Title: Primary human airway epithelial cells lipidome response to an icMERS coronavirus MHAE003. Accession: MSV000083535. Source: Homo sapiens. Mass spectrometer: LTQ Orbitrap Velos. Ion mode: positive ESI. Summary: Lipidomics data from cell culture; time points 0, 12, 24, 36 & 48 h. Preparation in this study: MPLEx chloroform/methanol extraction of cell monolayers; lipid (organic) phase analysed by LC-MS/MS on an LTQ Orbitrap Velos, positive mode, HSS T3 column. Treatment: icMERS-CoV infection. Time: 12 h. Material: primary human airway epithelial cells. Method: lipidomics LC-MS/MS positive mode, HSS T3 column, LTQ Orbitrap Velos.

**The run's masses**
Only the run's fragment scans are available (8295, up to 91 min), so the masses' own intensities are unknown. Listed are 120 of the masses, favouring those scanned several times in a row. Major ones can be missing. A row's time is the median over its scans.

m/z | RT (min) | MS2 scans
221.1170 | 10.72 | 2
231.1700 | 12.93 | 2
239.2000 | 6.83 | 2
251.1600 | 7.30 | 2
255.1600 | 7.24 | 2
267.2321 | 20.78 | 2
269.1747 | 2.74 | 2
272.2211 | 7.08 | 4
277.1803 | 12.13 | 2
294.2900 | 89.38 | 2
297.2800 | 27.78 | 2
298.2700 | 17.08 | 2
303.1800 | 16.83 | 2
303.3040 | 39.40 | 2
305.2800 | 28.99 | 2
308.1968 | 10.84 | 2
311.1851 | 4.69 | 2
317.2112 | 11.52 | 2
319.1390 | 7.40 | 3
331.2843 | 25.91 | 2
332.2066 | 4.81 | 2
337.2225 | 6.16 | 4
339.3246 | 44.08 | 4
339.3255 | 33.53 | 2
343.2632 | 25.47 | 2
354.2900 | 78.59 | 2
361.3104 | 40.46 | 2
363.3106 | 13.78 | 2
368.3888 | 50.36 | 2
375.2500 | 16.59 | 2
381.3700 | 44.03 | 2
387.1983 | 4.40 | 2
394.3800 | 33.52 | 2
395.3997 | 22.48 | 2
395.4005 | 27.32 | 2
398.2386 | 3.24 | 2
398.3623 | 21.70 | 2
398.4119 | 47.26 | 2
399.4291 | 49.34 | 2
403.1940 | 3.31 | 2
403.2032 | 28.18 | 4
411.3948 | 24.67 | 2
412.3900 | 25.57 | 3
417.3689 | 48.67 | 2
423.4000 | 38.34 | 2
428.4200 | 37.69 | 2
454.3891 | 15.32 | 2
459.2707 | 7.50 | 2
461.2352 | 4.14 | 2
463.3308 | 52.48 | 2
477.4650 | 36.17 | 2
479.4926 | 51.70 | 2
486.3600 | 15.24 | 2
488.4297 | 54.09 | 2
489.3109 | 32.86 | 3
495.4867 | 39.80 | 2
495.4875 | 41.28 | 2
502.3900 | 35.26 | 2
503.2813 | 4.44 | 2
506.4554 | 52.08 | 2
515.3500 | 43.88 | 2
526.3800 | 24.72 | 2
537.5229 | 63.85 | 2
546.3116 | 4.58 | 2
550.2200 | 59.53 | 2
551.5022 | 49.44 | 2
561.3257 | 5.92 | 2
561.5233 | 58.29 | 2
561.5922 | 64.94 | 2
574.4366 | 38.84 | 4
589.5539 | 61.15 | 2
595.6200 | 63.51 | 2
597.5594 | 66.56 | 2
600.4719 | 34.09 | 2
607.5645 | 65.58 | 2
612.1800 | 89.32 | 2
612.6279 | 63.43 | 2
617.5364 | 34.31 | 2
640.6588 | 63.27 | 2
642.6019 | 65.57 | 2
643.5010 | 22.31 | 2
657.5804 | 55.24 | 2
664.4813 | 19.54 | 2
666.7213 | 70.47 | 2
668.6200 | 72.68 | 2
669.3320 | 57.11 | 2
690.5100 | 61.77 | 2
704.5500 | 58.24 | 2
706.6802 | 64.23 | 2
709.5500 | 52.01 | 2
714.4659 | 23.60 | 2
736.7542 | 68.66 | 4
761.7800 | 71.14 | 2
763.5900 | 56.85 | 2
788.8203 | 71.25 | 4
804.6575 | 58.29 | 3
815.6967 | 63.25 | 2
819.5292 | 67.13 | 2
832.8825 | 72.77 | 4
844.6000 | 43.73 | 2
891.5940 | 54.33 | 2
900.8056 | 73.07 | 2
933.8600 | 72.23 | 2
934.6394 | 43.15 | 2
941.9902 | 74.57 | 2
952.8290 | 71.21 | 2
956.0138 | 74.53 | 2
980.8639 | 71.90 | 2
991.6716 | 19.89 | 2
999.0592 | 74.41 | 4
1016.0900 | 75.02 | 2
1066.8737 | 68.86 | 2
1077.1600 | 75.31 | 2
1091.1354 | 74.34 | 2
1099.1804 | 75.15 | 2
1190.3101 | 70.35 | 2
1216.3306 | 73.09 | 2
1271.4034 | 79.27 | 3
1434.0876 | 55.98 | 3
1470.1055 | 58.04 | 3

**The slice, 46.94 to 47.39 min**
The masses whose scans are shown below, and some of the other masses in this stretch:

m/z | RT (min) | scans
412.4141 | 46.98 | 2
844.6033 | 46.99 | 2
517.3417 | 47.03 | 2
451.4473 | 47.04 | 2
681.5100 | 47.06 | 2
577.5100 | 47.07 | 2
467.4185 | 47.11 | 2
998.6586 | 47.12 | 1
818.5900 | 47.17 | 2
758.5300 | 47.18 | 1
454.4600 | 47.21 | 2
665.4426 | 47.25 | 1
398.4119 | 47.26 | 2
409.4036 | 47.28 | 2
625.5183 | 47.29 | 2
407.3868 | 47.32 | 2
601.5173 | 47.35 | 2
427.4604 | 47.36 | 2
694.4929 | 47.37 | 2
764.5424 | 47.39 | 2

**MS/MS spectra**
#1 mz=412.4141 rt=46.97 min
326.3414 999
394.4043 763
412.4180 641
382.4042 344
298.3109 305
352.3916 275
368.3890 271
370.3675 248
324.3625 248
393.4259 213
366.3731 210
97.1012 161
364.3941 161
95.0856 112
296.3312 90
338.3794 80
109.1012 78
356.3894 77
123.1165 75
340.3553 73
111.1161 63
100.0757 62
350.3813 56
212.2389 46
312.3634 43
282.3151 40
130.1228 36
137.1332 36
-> C26H54NO2+; most likely C26H53NO2 as [M+H]+. No structure assigned. (p = 0.81).
Assigned peaks:
  95.0856 C7H11+
  97.1012 C7H13+
  100.0757 C5H10NO+
  109.1012 C8H13+
  111.1161 C8H15+
  123.1165 C9H15+
  296.3312 C20H42N+
  298.3109 C19H40NO+
  312.3634 C21H46N+
  324.3625 C22H46N+
  326.3414 C21H44NO+
  338.3794 C23H48N+
  356.3894 C23H50NO+
  364.3941 C25H50N+
  366.3731 C24H48NO+
  368.3890 C24H50NO+
  370.3675 C23H48NO2+
  382.4042 C25H52NO+
  394.4043 C26H52NO+
  412.4180 C26H54NO2+ precursor

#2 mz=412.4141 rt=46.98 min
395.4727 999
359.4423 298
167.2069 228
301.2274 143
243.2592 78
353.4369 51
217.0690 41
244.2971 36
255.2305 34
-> Ion formula probably C26H54NO2+. Some main peaks are unassigned, so the spectrum may be mixed.

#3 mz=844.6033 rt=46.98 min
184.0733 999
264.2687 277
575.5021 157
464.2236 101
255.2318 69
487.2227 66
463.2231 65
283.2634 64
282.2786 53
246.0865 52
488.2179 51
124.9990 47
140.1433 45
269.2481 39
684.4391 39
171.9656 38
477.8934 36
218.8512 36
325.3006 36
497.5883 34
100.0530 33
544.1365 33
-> Likely the lipid PC 38:3;O2 (C46H86NO10P, [M+H]+). (p = 0.74).
Assigned peaks:
  124.9990 C2H6O4P+
  140.1433 C9H18N+
  184.0733 C5H15NO4P+
  255.2318 C16H31O2+
  264.2687 C18H34N+
  282.2786 C18H36NO+
  283.2634 C18H35O2+
  463.2231 C25H36O6P+
  575.5021 C37H67O4+

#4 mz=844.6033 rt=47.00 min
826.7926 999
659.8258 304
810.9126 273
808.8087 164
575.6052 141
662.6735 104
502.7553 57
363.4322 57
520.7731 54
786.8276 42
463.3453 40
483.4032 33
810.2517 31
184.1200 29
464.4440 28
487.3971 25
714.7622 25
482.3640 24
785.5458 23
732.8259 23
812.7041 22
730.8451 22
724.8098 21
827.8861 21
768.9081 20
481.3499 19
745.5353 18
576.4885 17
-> Ion formula probably C46H87NO10P+. This scan alone may not settle the call. Some main peaks are unassigned, so the spectrum may be mixed.

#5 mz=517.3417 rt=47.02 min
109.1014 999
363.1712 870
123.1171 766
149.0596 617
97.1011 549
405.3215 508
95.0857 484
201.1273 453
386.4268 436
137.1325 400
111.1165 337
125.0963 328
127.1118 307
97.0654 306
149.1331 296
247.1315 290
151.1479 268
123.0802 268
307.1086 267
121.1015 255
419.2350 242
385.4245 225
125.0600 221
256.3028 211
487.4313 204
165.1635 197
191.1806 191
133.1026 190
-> Low-mass fragments fit 165.1635 C12H21+, 151.1479 C11H19+, 149.1331 C11H17+, 137.1325 C10H17+, 125.0600 C7H9O2+, 123.1171 C9H15+, 121.1015 C9H13+, 111.1165 C8H15+, 109.1014 C8H13+, 97.1011 C7H13+, 97.0654 C6H9O+, 95.0857 C7H11+. Formula candidates: C33H45N2O3+, score 0.14. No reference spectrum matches.

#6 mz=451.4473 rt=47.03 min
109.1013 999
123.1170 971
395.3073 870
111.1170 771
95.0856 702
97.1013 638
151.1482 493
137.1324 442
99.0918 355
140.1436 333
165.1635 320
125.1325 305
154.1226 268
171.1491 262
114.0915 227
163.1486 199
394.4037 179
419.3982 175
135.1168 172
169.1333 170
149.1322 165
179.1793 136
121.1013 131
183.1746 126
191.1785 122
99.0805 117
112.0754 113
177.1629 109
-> Low-mass fragments fit 165.1635 C12H21+, 163.1486 C12H19+, 151.1482 C11H19+, 149.1322 C11H17+, 140.1436 C9H18N+, 137.1324 C10H17+, 135.1168 C10H15+, 125.1325 C9H17+, 123.1170 C9H15+, 121.1013 C9H13+, 111.1170 C8H15+, 109.1013 C8H13+, 99.0918 C5H11N2+, 97.1013 C7H13+, 95.0856 C7H11+. No confident formula. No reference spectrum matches.

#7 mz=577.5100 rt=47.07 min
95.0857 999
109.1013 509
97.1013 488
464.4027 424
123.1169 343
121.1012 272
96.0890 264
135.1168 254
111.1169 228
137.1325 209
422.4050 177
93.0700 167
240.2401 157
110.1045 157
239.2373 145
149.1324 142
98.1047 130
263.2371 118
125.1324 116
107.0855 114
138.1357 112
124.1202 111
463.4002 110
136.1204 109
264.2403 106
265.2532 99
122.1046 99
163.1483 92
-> Low-mass fragments fit 163.1483 C12H19+, 149.1324 C11H17+, 137.1325 C10H17+, 135.1168 C10H15+, 125.1324 C9H17+, 123.1169 C9H15+, 121.1012 C9H13+, 111.1169 C8H15+, 109.1013 C8H13+, 107.0855 C8H11+, 97.1013 C7H13+, 95.0857 C7H11+, 93.0700 C7H9+. Formula candidates: C37H70O2P+, score 0.79. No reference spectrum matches.

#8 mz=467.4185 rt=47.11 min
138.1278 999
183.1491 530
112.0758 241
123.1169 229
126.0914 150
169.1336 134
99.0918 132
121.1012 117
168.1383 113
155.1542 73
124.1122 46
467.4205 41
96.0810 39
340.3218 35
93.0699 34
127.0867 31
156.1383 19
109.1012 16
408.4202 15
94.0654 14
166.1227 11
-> C28H55N2O3+; most likely C28H54N2O3 as [M+H]+. No structure assigned. (p = 0.86).
Assigned peaks:
  99.0918 C5H11N2+
  112.0758 C6H10NO+
  121.1012 C9H13+
  123.1169 C9H15+
  124.1122 C8H14N+
  126.0914 C7H12NO+
  138.1278 C9H16N+
  155.1542 C9H19N2+
  168.1383 C10H18NO+
  169.1336 C9H17N2O+
  183.1491 C10H19N2O+
  467.4205 C28H55N2O3+ precursor

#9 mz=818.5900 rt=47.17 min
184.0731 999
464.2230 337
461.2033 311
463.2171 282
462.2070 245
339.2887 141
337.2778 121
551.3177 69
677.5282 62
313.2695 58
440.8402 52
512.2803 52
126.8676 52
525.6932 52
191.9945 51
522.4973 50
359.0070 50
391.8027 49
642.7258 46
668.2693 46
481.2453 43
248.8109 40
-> C44H85NO10P+; most likely C44H84NO10P as [M+H]+. No structure assigned. (p = 0.77).
Assigned peaks:
  184.0731 C5H15NO4P+
  337.2778 C24H35N+•
  339.2887 C21H39O3+
  677.5282 C41H74O5P+

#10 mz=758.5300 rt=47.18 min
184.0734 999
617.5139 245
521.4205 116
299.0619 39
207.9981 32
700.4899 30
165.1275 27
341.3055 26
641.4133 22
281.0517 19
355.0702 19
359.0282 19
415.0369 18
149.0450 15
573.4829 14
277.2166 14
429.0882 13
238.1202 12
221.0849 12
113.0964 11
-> Ion formula probably C41H77NO9P+. (p = 0.66).
Assigned peaks:
  184.0734 C5H15NO4P+
  521.4205 C32H57O5+
  617.5139 C39H69O5+

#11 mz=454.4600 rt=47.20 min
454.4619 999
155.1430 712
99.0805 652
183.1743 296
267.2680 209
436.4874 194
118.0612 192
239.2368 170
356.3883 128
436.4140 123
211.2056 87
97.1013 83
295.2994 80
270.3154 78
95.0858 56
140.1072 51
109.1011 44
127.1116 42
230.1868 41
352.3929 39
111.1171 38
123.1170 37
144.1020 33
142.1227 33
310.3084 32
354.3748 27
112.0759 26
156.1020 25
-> Formula candidates: C29H60NO2+, score 0.52. If right, neutral C29H59NO2, [M+H]+. If C29H60NO2+: assigned ions: 356.3883 C23H50NO+, 352.3929 C24H50N+, 295.2994 C20H39O+, 270.3154 C18H40N+, 267.2680 C18H35O+, 239.2368 C16H31O+, 211.2056 C14H27O+, 183.1743 C12H23O+, 155.1430 C10H19O+, 144.1020 C7H14NO2+, 142.1227 C8H16NO+, 140.1072 C8H14NO+, 127.1116 C8H15O+, 123.1170 C9H15+, 111.1171 C8H15+, 109.1011 C8H13+, 99.0805 C6H11O+, 97.1013 C7H13+, 95.0858 C7H11+. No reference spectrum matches.

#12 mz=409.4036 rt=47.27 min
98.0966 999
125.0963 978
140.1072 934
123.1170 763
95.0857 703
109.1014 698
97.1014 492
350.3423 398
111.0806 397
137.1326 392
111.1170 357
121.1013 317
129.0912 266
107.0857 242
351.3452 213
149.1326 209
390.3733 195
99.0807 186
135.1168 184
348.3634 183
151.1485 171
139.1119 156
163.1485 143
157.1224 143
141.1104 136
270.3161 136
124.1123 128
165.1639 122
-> C27H53O2+; most likely C27H52O2 as [M+H]+. No structure assigned. (p = 0.89).
Assigned peaks:
  95.0857 C7H11+
  97.1014 C7H13+
  99.0807 C6H11O+
  107.0857 C8H11+
  109.1014 C8H13+
  111.0806 C7H11O+
  111.1170 C8H15+
  121.1013 C9H13+
  123.1170 C9H15+
  125.0963 C8H13O+
  129.0912 C7H13O2+
  135.1168 C10H15+
  137.1326 C10H17+
  139.1119 C9H15O+
  149.1326 C11H17+
  151.1485 C11H19+
  157.1224 C9H17O2+
  163.1485 C12H19+
  165.1639 C12H21+

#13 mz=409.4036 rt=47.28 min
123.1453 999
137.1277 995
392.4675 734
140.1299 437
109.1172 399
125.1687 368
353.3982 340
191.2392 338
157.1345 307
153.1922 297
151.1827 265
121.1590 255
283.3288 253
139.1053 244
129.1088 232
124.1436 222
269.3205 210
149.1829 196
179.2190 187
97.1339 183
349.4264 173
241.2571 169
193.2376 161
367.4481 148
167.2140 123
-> Ion formula C27H53O2+; adduct and structure open. This scan alone may not settle the call. Some main peaks are unassigned, so the spectrum may be mixed.

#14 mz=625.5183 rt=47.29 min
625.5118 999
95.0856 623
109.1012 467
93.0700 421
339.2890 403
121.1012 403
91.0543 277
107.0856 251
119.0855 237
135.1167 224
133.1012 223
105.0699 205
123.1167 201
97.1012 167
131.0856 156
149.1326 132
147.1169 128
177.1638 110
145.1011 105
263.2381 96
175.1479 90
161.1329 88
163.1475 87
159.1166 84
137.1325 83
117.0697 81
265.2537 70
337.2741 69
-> Low-mass fragments fit 163.1475 C12H19+, 161.1329 C12H17+, 159.1166 C12H15+, 149.1326 C11H17+, 147.1169 C11H15+, 145.1011 C11H13+, 137.1325 C10H17+, 135.1167 C10H15+, 133.1012 C10H13+, 131.0856 C10H11+, 123.1167 C9H15+, 121.1012 C9H13+, 119.0855 C9H11+, 117.0697 C9H9+, 109.1012 C8H13+, 107.0856 C8H11+, 105.0699 C8H9+, 97.1012 C7H13+, 95.0856 C7H11+, 93.0700 C7H9+, 91.0543 C7H7+. Possible markers: 91.0543 (benzyl or tropylium). No confident formula. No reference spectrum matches.

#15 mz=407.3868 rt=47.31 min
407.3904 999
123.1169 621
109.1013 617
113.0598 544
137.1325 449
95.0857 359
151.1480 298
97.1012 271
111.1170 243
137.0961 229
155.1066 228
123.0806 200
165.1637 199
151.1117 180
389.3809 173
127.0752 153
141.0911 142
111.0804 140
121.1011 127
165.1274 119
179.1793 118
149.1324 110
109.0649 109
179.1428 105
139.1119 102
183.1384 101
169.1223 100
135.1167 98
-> C27H51O2+; most likely C27H50O2 as [M+H]+. No structure assigned. (p = 0.91).
Chance of each structure for C27H50O2 [M+H]+:
  CCCCCCCCCCCCCCCCCCCCCCC1=CC(C)OC1=O (in silico): 0.07
  something else: 0.93
Assigned peaks:
  95.0857 C7H11+
  97.1012 C7H13+
  109.0649 C7H9O+
  109.1013 C8H13+
  111.0804 C7H11O+
  111.1170 C8H15+
  113.0598 C6H9O2+
  121.1011 C9H13+
  123.0806 C8H11O+
  123.1169 C9H15+
  127.0752 C7H11O2+
  135.1167 C10H15+
  137.0961 C9H13O+
  137.1325 C10H17+
  139.1119 C9H15O+
  141.0911 C8H13O2+
  149.1324 C11H17+
  151.1117 C10H15O+
  151.1480 C11H19+
  155.1066 C9H15O2+
  165.1274 C11H17O+
  165.1637 C12H21+
  169.1223 C10H17O2+
  179.1428 C12H19O+
  179.1793 C13H23+
  183.1384 C11H19O2+
  407.3904 C27H51O2+ precursor

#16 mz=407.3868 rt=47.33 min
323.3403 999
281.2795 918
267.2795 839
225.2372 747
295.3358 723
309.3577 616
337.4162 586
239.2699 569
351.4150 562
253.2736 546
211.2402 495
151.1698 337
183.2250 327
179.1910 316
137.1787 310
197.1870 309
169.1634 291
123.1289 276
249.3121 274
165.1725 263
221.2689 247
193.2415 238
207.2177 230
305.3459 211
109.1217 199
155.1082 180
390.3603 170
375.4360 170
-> Ion formula C27H51O2+; adduct and structure open. This scan alone may not settle the call. Some main peaks are unassigned, so the spectrum may be mixed.

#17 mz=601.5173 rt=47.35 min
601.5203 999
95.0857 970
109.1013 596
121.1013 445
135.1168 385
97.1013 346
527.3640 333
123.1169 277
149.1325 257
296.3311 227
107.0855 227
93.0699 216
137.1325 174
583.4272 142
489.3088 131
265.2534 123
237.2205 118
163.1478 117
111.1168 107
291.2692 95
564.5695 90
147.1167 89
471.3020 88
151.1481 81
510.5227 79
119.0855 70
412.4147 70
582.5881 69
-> C39H69O4+; most likely C39H70O5 as [M+H-H2O]+. No structure assigned. (p = 0.88).
Assigned peaks:
  93.0699 C7H9+
  95.0857 C7H11+
  97.1013 C7H13+
  107.0855 C8H11+
  109.1013 C8H13+
  111.1168 C8H15+
  119.0855 C9H11+
  121.1013 C9H13+
  123.1169 C9H15+
  135.1168 C10H15+
  137.1325 C10H17+
  147.1167 C11H15+
  149.1325 C11H17+
  151.1481 C11H19+
  163.1478 C12H19+
  237.2205 C16H29O+
  265.2534 C18H33O+
  291.2692 C20H35O+
  601.5203 C39H69O4+ precursor

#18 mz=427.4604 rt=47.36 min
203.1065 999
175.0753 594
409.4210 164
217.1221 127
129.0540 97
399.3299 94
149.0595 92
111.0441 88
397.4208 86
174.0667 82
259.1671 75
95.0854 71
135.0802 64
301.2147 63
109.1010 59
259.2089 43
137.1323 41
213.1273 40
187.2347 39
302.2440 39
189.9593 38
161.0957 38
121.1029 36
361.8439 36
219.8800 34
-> Low-mass fragments fit 109.1010 C8H13+, 95.0854 C7H11+. No confident formula. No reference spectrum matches.

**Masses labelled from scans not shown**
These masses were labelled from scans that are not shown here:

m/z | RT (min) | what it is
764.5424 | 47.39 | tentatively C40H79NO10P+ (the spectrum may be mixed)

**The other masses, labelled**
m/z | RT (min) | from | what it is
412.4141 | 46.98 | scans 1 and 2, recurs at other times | probably C26H53NO2 [M+H]+ (perhaps background, or a peak's tail)
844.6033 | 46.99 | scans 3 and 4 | likely PC 38:3;O2, C46H86NO10P [M+H]+
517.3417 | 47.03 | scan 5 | unknown
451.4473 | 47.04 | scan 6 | unknown
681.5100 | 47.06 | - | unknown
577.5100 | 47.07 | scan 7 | unknown
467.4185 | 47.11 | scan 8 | probably C28H54N2O3 [M+H]+
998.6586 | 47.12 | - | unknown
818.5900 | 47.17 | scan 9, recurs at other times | probably C44H84NO10P [M+H]+ (perhaps background, or a peak's tail)
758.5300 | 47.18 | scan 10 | tentatively C41H77NO9P+
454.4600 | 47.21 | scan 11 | unknown
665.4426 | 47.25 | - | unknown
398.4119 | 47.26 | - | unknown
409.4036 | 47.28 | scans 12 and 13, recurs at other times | probably C27H52O2 [M+H]+ (perhaps background, or a peak's tail)
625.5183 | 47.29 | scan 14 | unknown
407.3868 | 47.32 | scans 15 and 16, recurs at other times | probably C27H50O2 [M+H]+ (perhaps background, or a peak's tail)
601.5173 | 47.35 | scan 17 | probably C39H70O5 [M+H-H2O]+
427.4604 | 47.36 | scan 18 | unknown
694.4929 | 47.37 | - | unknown